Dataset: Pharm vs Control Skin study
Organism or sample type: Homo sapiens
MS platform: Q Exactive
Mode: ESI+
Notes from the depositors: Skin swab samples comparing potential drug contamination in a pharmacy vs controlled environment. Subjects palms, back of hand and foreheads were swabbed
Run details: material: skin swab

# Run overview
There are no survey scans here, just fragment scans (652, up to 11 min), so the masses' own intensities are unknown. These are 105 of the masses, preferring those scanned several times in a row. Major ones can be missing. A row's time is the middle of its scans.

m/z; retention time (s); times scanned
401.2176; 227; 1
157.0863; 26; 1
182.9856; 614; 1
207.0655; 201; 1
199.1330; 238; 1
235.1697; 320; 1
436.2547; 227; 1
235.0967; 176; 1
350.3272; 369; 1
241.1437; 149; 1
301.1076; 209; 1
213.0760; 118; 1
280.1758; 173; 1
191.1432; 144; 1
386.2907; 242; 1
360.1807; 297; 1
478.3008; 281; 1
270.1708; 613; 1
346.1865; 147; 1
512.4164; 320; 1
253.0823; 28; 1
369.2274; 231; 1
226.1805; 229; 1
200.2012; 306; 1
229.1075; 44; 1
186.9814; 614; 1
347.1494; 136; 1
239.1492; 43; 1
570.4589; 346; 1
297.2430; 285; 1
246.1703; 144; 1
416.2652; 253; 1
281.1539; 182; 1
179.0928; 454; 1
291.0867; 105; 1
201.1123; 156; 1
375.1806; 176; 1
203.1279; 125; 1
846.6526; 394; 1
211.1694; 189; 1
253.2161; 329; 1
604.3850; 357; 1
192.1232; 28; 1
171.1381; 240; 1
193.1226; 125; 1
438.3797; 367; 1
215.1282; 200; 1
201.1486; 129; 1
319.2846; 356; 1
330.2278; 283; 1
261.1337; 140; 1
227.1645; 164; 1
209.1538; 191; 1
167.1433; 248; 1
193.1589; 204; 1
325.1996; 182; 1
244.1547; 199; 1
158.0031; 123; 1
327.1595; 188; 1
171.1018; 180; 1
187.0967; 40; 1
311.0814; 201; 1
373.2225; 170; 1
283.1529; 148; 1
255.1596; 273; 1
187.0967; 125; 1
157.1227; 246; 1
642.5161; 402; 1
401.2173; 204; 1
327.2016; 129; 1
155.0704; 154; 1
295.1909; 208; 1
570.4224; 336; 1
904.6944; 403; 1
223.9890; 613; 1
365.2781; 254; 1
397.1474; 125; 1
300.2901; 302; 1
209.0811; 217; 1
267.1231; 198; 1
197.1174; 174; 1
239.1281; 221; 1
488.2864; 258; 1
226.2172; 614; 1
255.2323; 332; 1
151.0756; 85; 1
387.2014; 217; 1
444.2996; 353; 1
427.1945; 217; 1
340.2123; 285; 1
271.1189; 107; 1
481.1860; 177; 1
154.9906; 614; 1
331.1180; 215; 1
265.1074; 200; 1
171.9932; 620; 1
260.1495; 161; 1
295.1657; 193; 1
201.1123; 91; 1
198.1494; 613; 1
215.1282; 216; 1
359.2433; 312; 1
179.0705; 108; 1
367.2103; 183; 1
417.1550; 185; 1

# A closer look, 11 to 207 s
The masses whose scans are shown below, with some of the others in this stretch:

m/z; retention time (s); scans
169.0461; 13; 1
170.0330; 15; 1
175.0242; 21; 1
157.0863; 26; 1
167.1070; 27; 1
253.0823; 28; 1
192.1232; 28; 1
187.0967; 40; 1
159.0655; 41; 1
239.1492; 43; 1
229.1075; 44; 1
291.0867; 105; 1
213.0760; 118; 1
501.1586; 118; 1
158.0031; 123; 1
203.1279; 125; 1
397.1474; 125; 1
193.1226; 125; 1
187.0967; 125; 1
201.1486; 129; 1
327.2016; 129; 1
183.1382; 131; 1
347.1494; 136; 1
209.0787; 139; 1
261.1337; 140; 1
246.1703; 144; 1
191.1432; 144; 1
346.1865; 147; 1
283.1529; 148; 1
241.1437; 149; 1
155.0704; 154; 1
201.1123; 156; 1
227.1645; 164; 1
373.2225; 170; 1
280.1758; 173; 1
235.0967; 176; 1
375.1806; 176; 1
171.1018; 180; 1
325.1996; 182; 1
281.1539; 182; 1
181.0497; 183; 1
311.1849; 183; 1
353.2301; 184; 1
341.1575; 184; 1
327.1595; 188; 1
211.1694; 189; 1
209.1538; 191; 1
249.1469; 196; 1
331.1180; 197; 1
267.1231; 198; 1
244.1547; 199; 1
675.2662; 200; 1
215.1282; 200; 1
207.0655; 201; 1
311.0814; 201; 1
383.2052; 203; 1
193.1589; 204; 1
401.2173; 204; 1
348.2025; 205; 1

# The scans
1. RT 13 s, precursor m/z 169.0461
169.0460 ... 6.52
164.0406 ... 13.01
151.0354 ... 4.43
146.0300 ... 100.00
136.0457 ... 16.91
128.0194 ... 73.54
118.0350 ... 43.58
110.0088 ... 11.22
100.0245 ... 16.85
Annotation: Likely magnesium adduct ion: MgC5H9N2O3+.

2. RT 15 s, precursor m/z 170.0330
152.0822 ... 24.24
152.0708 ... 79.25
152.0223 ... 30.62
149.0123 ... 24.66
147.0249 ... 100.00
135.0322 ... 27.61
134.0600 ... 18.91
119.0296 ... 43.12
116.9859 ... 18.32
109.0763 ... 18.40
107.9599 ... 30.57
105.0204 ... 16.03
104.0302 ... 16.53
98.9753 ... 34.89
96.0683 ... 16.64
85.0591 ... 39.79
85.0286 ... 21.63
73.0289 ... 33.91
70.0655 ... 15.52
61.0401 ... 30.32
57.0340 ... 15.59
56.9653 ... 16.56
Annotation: Neutral losses: H2O to 152.0223.

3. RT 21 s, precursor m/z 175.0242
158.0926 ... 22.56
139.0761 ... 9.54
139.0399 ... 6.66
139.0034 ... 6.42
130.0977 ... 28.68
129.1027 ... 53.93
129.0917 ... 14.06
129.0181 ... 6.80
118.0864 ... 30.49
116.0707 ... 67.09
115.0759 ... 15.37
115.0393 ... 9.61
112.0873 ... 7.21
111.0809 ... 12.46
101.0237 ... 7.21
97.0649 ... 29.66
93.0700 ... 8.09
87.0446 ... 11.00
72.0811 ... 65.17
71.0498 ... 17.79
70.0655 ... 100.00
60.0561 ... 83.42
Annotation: Fragments with one fitting formula: 115.0393 C5H7O3+, 101.0237 C4H5O3+, 87.0446 C4H7O2+.

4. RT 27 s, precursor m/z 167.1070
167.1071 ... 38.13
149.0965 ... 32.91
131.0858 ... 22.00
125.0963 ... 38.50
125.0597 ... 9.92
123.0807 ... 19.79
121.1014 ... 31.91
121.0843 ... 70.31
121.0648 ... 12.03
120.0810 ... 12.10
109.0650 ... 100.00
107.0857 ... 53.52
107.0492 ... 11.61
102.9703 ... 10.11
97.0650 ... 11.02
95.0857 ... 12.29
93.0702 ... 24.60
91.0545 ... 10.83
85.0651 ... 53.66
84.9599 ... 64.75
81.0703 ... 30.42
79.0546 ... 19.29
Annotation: Neutral losses: H2O to 149.0965, C2H2O to 125.0963, CH2O2 to 121.1014, C2H4O2 to 107.0857. Fragments with one fitting formula: 149.0965 C10H13O+, 125.0963 C8H13O+, 125.0597 C7H9O2+, 123.0807 C8H11O+, 121.1014 C9H13+, 121.0648 C8H9O+, 120.0810 C8H10N+, 109.0650 C7H9O+, 107.0857 C8H11+, 107.0492 C7H7O+, 97.0650 C6H9O+, 95.0857 C7H11+, 93.0702 C7H9+, 91.0545 C7H7+, 85.0651 C5H9O+, 81.0703 C6H9+, 79.0546 C6H7+.

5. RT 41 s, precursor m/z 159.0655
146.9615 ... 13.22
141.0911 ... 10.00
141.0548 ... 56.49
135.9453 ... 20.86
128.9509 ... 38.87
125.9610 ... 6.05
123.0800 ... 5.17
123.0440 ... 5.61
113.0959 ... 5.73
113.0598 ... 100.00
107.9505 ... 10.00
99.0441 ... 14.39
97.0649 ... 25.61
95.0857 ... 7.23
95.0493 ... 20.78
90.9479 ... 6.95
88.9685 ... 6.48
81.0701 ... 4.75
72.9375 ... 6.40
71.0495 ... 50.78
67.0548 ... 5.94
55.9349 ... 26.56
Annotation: C7H11O4+; most likely C7H10O4 as [M+H]+. No structure assigned.
Fragment ions:
  m/z 141.0548 C7H9O3+ (loss of H2O)
  m/z 123.0440 C7H7O2+ (loss of 2 H2O)
  m/z 113.0598 C6H9O2+ (loss of CH2O2)
  m/z 99.0441 C5H7O2+ (loss of C2H4O2)
  m/z 97.0649 C6H9O+ (loss of CH2O3)
  m/z 95.0493 C6H7O+ (loss of CH2O2 + H2O)
  m/z 81.0701 C6H9+ (loss of CH2O4)
  m/z 71.0495 C4H7O+ (loss of C3H4O3)
  m/z 67.0548 C5H7+ (loss of C2H4O4)

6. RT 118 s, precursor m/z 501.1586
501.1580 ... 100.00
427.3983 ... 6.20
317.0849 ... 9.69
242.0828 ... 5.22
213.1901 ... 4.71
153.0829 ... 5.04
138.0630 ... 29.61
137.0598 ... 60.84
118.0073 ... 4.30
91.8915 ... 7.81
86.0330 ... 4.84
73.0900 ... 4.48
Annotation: Tentatively Kelampayoside A, COc1cc(OC2OC(COC3OCC(O)(CO)C3O)C(O)C(O)C2O)cc(OC)c1OC or a related isomer (C20H30O13, [M+Na]+). This scan alone may not settle the call.
Fragment ions:
  m/z 501.1580 C20H30NaO13+ precursor
  m/z 317.0849 C11H18NaO9+
  m/z 137.0598 C8H9O2+
Structure candidates for C20H30O13 [M+Na]+, most likely first:
  Kelampayoside A, COc1cc(OC2OC(COC3OCC(O)(CO)C3O)C(O)C(O)C2O)cc(OC)c1OC, p=9%
  COc1cc(OC2OC(COC3OCC(O)C(O)C3O)C(O)C(O)C2O)cc(OC)c1OC, p=5%
  none of these, p=86%

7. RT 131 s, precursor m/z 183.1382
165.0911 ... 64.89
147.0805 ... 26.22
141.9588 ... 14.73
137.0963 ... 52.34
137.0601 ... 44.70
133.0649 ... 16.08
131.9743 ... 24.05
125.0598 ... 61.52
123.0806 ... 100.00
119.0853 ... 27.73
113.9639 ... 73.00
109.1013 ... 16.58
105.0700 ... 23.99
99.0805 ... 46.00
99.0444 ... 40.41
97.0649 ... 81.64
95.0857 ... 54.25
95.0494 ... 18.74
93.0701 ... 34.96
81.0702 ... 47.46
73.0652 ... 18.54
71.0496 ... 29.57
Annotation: C11H19O2+; most likely C11H18O2 as [M+H]+. No structure assigned.
Fragment ions:
  m/z 137.0963 C9H13O+ (loss of C2H6O)
  m/z 125.0598 C7H9O2+ (loss of C4H10)
  m/z 123.0806 C8H11O+ (loss of C3H8O)
  m/z 119.0853 C9H11+
  m/z 109.1013 C8H13+ (loss of C3H6O2)
  m/z 105.0700 C8H9+
  m/z 99.0805 C6H11O+ (loss of C5H8O)
  m/z 99.0444 C5H7O2+ (loss of C6H12)
  m/z 97.0649 C6H9O+ (loss of C5H10O)
  m/z 95.0857 C7H11+ (loss of C4H8O2)
  m/z 95.0494 C6H7O+ (loss of C5H12O)
  m/z 93.0701 C7H9+ (loss of C4H10O2)
  m/z 81.0702 C6H9+
  m/z 73.0652 C4H9O+
  m/z 71.0496 C4H7O+

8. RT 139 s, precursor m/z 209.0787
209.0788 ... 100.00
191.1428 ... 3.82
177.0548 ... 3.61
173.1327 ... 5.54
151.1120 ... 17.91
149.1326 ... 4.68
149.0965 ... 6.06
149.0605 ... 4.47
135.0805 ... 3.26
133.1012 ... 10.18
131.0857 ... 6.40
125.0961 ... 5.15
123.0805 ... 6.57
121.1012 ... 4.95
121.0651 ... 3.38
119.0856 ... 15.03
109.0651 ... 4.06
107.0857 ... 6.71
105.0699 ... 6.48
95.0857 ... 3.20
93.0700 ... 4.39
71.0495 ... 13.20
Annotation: C9H14NaO4+; most likely C9H14O4 as [M+Na]+. No structure assigned. Another ion of the same compound would help confirm this.
Fragment ions:
  m/z 209.0788 C9H14NaO4+ precursor
  m/z 149.0605 C9H9O2+
  m/z 135.0805 C9H11O+
  m/z 125.0961 C8H13O+ (loss of CHNaO3)
  m/z 123.0805 C8H11O+ (loss of CH3NaO3)
  m/z 121.0651 C8H9O+
  m/z 109.0651 C7H9O+
  m/z 107.0857 C8H11+
  m/z 105.0699 C8H9+
  m/z 95.0857 C7H11+
  m/z 93.0700 C7H9+
  m/z 71.0495 C4H7O+

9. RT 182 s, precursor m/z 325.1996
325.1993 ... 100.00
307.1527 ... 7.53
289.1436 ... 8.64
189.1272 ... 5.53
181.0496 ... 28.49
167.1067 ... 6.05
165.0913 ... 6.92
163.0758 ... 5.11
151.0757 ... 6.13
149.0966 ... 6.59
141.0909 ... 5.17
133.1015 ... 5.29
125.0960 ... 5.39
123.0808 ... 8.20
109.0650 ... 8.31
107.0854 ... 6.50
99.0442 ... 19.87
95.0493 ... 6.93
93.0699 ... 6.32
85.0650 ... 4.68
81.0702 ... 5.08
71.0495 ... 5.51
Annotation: Fragments with one fitting formula: 165.0913 C10H13O2+, 151.0757 C9H11O2+, 149.0966 C10H13O+, 141.0909 C8H13O2+, 133.1015 C10H13+, 125.0960 C8H13O+, 123.0808 C8H11O+, 109.0650 C7H9O+, 107.0854 C8H11+, 99.0442 C5H7O2+, 95.0493 C6H7O+, 93.0699 C7H9+, 85.0650 C5H9O+, 81.0702 C6H9+, 71.0495 C4H7O+.

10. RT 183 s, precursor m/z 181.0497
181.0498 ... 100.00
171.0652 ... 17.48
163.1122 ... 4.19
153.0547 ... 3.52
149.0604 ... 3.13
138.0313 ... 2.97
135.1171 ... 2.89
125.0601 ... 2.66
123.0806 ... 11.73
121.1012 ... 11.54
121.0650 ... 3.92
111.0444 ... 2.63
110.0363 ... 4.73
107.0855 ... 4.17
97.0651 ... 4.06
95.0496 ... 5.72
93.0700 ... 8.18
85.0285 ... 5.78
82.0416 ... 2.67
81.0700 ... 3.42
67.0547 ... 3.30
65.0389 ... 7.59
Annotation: The ion is C9H9O4+.
Fragment ions:
  m/z 181.0498 C9H9O4+ precursor
  m/z 153.0547 C8H9O3+ (loss of CO)
  m/z 138.0313 C7H6O3+•
  m/z 125.0601 C7H9O2+ (loss of C2O2)
  m/z 111.0444 C6H7O2+ (loss of C3H2O2)
  m/z 110.0363 C6H6O2+•
  m/z 97.0651 C6H9O+ (loss of C3O3)
  m/z 95.0496 C6H7O+ (loss of C3H2O3)
  m/z 93.0700 C7H9+ (loss of C2O4)
  m/z 85.0285 C4H5O2+ (loss of C5H4O2)
  m/z 81.0700 C6H9+ (loss of C3O4)
  m/z 67.0547 C5H7+
  m/z 65.0389 C5H5+

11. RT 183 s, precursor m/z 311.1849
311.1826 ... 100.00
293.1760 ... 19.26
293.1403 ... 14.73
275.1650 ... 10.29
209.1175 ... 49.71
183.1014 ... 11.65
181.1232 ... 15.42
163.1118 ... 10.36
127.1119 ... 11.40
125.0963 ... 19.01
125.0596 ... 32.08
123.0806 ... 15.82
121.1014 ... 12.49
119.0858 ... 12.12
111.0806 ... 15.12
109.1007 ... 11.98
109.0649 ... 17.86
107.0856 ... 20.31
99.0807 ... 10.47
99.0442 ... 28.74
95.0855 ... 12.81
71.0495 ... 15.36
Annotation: Neutral losses: 2 H2O to 275.1650. Formula candidates: C17H27O5+ 0.78. If C17H27O5+: fragments: 293.1760 C17H25O4+, 275.1650 C17H23O3+, 209.1175 C12H17O3+, 183.1014 C10H15O3+, 181.1232 C11H17O2+, 163.1118 C11H15O+, 127.1119 C8H15O+, 125.0963 C8H13O+, 125.0596 C7H9O2+, 123.0806 C8H11O+, 121.1014 C9H13+, 119.0858 C9H11+, 111.0806 C7H11O+, 109.1007 C8H13+, 109.0649 C7H9O+, 107.0856 C8H11+, 99.0807 C6H11O+, 99.0442 C5H7O2+, 95.0855 C7H11+, 71.0495 C4H7O+. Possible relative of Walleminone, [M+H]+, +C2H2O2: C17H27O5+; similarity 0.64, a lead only.

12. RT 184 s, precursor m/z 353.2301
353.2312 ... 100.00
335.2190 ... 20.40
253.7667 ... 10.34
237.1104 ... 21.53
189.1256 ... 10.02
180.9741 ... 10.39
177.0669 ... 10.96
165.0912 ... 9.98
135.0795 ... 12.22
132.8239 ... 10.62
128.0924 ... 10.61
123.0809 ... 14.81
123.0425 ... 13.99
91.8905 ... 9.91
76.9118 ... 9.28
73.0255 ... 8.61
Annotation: C18H34NaO5+; most likely C18H34O5 as [M+Na]+. No structure assigned. This scan alone may not settle the call.
Fragment ions:
  m/z 353.2312 C18H34NaO5+ precursor
  m/z 335.2190 C18H32NaO4+ (loss of H2O)
  m/z 237.1104 C11H18NaO4+
  m/z 189.1256 C11H18NaO+
  m/z 165.0912 C10H13O2+
  m/z 123.0809 C8H11O+
  m/z 123.0425 C5H8NaO2+

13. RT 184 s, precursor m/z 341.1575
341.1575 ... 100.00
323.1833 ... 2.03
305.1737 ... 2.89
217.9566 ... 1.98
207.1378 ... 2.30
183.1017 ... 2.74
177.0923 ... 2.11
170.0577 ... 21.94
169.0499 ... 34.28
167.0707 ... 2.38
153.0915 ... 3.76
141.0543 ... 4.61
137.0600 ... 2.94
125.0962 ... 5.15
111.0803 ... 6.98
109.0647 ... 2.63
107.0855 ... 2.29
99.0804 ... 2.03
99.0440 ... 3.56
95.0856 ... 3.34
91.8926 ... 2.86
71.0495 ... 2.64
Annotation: Ion formula probably C15H26NaO7+. Another ion of the same compound would help confirm this.
Fragment ions:
  m/z 341.1575 C15H26NaO7+ precursor
  m/z 207.1378 C13H19O2+
  m/z 183.1017 C10H15O3+
  m/z 170.0577 C8H10O4+•
  m/z 169.0499 C8H9O4+
  m/z 167.0707 C9H11O3+
  m/z 153.0915 C9H13O2+
  m/z 141.0543 C7H9O3+
  m/z 137.0600 C8H9O2+
  m/z 125.0962 C8H13O+
  m/z 111.0803 C7H11O+
  m/z 109.0647 C7H9O+
  m/z 107.0855 C8H11+
  m/z 99.0804 C6H11O+
  m/z 99.0440 C5H7O2+
  m/z 95.0856 C7H11+
  m/z 71.0495 C4H7O+

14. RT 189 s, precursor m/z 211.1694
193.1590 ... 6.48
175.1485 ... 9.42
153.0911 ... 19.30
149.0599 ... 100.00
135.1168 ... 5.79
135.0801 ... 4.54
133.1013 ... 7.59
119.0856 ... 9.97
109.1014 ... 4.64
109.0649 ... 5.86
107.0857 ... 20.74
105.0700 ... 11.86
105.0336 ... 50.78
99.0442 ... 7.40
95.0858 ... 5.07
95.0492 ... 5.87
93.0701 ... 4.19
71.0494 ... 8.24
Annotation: The ion is C13H23O2+.

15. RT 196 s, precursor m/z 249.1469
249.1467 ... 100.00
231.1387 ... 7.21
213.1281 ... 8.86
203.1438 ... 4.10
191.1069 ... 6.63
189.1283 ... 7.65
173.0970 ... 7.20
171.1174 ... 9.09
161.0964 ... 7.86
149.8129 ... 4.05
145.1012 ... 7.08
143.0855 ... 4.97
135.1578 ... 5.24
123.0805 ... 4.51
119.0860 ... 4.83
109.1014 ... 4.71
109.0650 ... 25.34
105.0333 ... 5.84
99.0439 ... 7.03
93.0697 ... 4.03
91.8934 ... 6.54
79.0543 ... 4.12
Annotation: Ion formula probably C13H22NaO3+. Another ion of the same compound would help confirm this.
Fragment ions:
  m/z 249.1467 C13H22NaO3+ precursor
  m/z 189.1283 C13H17O+
  m/z 171.1174 C13H15+
  m/z 161.0964 C11H13O+
  m/z 145.1012 C11H13+
  m/z 143.0855 C11H11+
  m/z 123.0805 C8H11O+
  m/z 119.0860 C9H11+
  m/z 109.1014 C8H13+
  m/z 109.0650 C7H9O+
  m/z 105.0333 C7H5O+
  m/z 99.0439 C5H7O2+
  m/z 93.0697 C7H9+
  m/z 79.0543 C6H7+

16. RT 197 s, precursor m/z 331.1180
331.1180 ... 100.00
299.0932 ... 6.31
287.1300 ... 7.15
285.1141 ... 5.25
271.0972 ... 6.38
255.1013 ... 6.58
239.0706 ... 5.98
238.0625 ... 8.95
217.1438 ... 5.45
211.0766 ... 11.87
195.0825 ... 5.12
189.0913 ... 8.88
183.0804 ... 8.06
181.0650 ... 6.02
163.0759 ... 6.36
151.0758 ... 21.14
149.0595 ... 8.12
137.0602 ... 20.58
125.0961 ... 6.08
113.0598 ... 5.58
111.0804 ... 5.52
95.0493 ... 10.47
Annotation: C18H19O6+; most likely C18H18O6 as [M+H]+. No structure assigned.
Fragment ions:
  m/z 331.1180 C18H19O6+ precursor
  m/z 271.0972 C16H15O4+ (loss of C2H4O2)
  m/z 255.1013 C16H15O3+ (loss of C2H4O3)
  m/z 239.0706 C15H11O3+ (loss of C3H8O3)
  m/z 238.0625 C15H10O3+•
  m/z 211.0766 C14H11O2+
  m/z 189.0913 C12H13O2+
  m/z 183.0804 C13H11O+
  m/z 181.0650 C13H9O+
  m/z 163.0759 C10H11O2+
  m/z 151.0758 C9H11O2+
  m/z 149.0595 C9H9O2+
  m/z 137.0602 C8H9O2+
  m/z 125.0961 C8H13O+
  m/z 113.0598 C6H9O2+
  m/z 111.0804 C7H11O+
  m/z 95.0493 C6H7O+
Structure candidates for C18H18O6 [M+H]+, most likely first:
  COc1cc2c(c(OC)c1)Oc1cc(C)cc(OC)c1C(=O)OC2, p=7%
  COc1cc(C)cc2c1Oc1ccc(CO)c(OC)c1C(=O)OC2, p=4%
  none of these, p=89%

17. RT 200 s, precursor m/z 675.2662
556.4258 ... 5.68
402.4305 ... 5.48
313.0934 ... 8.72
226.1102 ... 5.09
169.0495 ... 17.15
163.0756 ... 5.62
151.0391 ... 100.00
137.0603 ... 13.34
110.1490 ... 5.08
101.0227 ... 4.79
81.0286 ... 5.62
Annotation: Tentatively COc1cc(CC(CO)C(CO)Cc2ccc(OC3OC(COC(=O)c4ccc(O)c(OC)c4)C(O)C(O)C3O)c(OC)c2)ccc1O or a related isomer (C34H42O14, [M+H]+).
Fragment ions:
  m/z 169.0495 C8H9O4+
  m/z 163.0756 C10H11O2+
  m/z 151.0391 C8H7O3+
  m/z 137.0603 C8H9O2+
  m/z 101.0227 C4H5O3+
Structure candidates for C34H42O14 [M+H]+, most likely first:
  COc1cc(CC(CO)C(CO)Cc2ccc(OC3OC(COC(=O)c4ccc(O)c(OC)c4)C(O)C(O)C3O)c(OC)c2)ccc1O, p=41%
  none of these, p=59%

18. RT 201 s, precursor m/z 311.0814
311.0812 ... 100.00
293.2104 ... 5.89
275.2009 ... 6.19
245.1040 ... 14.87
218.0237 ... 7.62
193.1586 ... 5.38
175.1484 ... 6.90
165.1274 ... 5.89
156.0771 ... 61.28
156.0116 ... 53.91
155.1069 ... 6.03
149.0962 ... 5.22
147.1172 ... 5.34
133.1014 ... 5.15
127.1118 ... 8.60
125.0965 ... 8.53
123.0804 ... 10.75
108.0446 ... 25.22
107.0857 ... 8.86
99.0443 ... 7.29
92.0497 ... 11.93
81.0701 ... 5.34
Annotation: [M+H]+ of C12H14N4O4S; best candidate, uncertain: Sulfadimethoxine, COc1cc(NS(=O)(=O)c2ccc(N)cc2)nc(OC)n1. Likely class: Benzene and substituted derivatives.
Fragment ions:
  m/z 311.0812 C12H15N4O4S+ precursor
  m/z 245.1040 C12H13N4O2+ (loss of H2O2S)
  m/z 218.0237 C6H8N3O4S+ (loss of C6H7N)
  m/z 156.0771 C6H10N3O2+
  m/z 156.0116 C6H6NO2S+
  m/z 155.1069 C9H15O2+
  m/z 149.0962 C10H13O+
  m/z 133.1014 C10H13+
  m/z 125.0965 C8H13O+
  m/z 123.0804 C8H11O+
  m/z 108.0446 C6H6NO+
  m/z 107.0857 C8H11+
  m/z 99.0443 C5H7O2+
  m/z 92.0497 C6H6N+
  m/z 81.0701 C6H9+
Structure candidates for C12H14N4O4S [M+H]+, most likely first:
  Sulfadimethoxine, COc1cc(NS(=O)(=O)c2ccc(N)cc2)nc(OC)n1, p=52%
  sulphamoprine, COc1cc(OC)nc(NS(=O)(=O)c2ccc(N)cc2)n1, p=15%
  Sulfadoxine, COc1ncnc(NS(=O)(=O)c2ccc(N)cc2)c1OC, p=8%
  none of these, p=25%

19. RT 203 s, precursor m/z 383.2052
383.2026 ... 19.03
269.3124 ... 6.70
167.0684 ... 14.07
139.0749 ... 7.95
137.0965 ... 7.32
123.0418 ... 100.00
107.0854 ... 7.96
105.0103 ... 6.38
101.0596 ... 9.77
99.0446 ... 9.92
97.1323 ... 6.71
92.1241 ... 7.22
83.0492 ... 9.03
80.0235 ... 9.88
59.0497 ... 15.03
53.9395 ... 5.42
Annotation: C18H32NaO7+; most likely C18H32O7 as [M+Na]+. No structure assigned. Another ion of the same compound would help confirm this.
Fragment ions:
  m/z 383.2026 C18H32NaO7+ precursor
  m/z 167.0684 C7H12NaO3+
  m/z 139.0749 C8H11O2+
  m/z 137.0965 C9H13O+
  m/z 123.0418 C5H8NaO2+
  m/z 107.0854 C8H11+
  m/z 101.0596 C5H9O2+
  m/z 99.0446 C5H7O2+
  m/z 83.0492 C5H7O+
  m/z 59.0497 C3H7O+

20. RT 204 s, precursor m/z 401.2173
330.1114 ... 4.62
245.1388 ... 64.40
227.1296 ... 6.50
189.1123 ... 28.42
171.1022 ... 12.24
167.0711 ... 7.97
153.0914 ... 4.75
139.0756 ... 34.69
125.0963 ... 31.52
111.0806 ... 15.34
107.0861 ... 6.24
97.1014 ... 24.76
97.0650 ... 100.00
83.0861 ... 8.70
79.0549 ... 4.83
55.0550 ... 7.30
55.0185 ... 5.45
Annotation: Ion formula probably C20H33O8+. The call may need more than this one scan.
Fragment ions:
  m/z 245.1388 C12H21O5+
  m/z 189.1123 C9H17O4+
  m/z 171.1022 C9H15O3+
  m/z 167.0711 C9H11O3+
  m/z 153.0914 C9H13O2+
  m/z 139.0756 C8H11O2+
  m/z 125.0963 C8H13O+
  m/z 111.0806 C7H11O+
  m/z 107.0861 C8H11+
  m/z 97.1014 C7H13+
  m/z 97.0650 C6H9O+
  m/z 83.0861 C6H11+
  m/z 79.0549 C6H7+
  m/z 55.0550 C4H7+
  m/z 55.0185 C3H3O+

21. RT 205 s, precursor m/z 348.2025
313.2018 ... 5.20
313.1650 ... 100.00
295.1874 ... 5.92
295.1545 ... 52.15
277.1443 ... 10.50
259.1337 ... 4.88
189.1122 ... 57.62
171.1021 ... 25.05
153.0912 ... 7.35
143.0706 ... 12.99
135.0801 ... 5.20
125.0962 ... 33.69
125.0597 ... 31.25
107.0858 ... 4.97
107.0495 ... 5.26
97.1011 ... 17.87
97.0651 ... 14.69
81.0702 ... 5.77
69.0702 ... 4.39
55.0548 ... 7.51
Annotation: Ion formula probably C16H30NO7+.
Fragment ions:
  m/z 313.1650 C16H25O6+ (loss of H2O + NH3)
  m/z 295.1545 C16H23O5+ (loss of 2 H2O + NH3)
  m/z 277.1443 C16H21O4+
  m/z 259.1337 C16H19O3+
  m/z 189.1122 C9H17O4+
  m/z 171.1021 C9H15O3+
  m/z 153.0912 C9H13O2+
  m/z 143.0706 C7H11O3+
  m/z 135.0801 C9H11O+
  m/z 125.0962 C8H13O+
  m/z 125.0597 C7H9O2+
  m/z 107.0858 C8H11+
  m/z 107.0495 C7H7O+
  m/z 97.1011 C7H13+
  m/z 97.0651 C6H9O+
  m/z 81.0702 C6H9+
  m/z 69.0702 C5H9+
  m/z 55.0548 C4H7+

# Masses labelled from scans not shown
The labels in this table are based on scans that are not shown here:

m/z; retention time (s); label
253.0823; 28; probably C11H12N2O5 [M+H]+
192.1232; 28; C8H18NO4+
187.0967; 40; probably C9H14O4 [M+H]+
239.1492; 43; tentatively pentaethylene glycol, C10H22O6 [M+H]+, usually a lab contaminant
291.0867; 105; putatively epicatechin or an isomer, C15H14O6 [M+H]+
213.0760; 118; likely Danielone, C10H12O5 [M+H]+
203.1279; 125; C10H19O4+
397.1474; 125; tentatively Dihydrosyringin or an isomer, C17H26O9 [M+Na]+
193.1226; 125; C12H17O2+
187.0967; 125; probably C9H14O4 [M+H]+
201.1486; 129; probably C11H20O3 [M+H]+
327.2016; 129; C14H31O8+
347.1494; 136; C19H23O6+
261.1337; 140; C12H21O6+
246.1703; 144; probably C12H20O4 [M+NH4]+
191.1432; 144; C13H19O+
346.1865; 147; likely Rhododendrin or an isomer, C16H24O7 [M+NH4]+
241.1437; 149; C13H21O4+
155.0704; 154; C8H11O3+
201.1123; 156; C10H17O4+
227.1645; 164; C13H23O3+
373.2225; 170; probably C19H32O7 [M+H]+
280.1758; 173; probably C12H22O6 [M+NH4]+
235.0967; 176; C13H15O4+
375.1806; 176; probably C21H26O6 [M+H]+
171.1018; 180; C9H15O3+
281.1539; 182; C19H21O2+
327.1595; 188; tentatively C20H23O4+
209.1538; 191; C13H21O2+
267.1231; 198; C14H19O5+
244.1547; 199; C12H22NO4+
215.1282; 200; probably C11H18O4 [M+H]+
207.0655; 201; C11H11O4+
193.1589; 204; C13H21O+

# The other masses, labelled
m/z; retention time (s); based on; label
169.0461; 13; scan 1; probably a magnesium adduct ion
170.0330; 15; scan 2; not assigned
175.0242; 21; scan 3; not assigned
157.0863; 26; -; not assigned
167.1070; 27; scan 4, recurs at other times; not assigned (perhaps background, or a peak's tail)
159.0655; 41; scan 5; probably C7H10O4 [M+H]+
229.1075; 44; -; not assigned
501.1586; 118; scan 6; tentatively Kelampayoside A or an isomer, C20H30O13 [M+Na]+
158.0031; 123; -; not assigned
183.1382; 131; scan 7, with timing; probably [M+H-H2O]+ of the molecule that gives 201.1486 (C11H20O3)
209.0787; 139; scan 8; probably C9H14O4 [M+Na]+
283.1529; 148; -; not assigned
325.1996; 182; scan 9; not assigned
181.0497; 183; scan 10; C9H9O4+
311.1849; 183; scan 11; not assigned
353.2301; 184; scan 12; probably C18H34O5 [M+Na]+
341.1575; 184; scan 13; tentatively C15H26NaO7+
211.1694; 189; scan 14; probably C13H23O2+
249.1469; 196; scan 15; tentatively C13H22NaO3+
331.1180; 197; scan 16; probably C18H18O6 [M+H]+
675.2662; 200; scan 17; tentatively COc1cc(CC(CO)C(CO)Cc2ccc(OC3OC(COC(=O)c4ccc(O)c(OC)c4)C(O)C(O)C3O)c(OC)c2)ccc1O or an isomer, C34H42O14 [M+H]+
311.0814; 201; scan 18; tentatively Sulfadimethoxine, C12H14N4O4S [M+H]+, often an added standard
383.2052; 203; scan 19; probably C18H32O7 [M+Na]+
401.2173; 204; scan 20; tentatively C20H33O8+
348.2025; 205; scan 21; tentatively C16H30NO7+

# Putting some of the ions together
- At 129 s, 2 masses probably come from one molecule, C11H20O3: 201.1486 [M+H]+ and 183.1382 [M+H-H2O]+.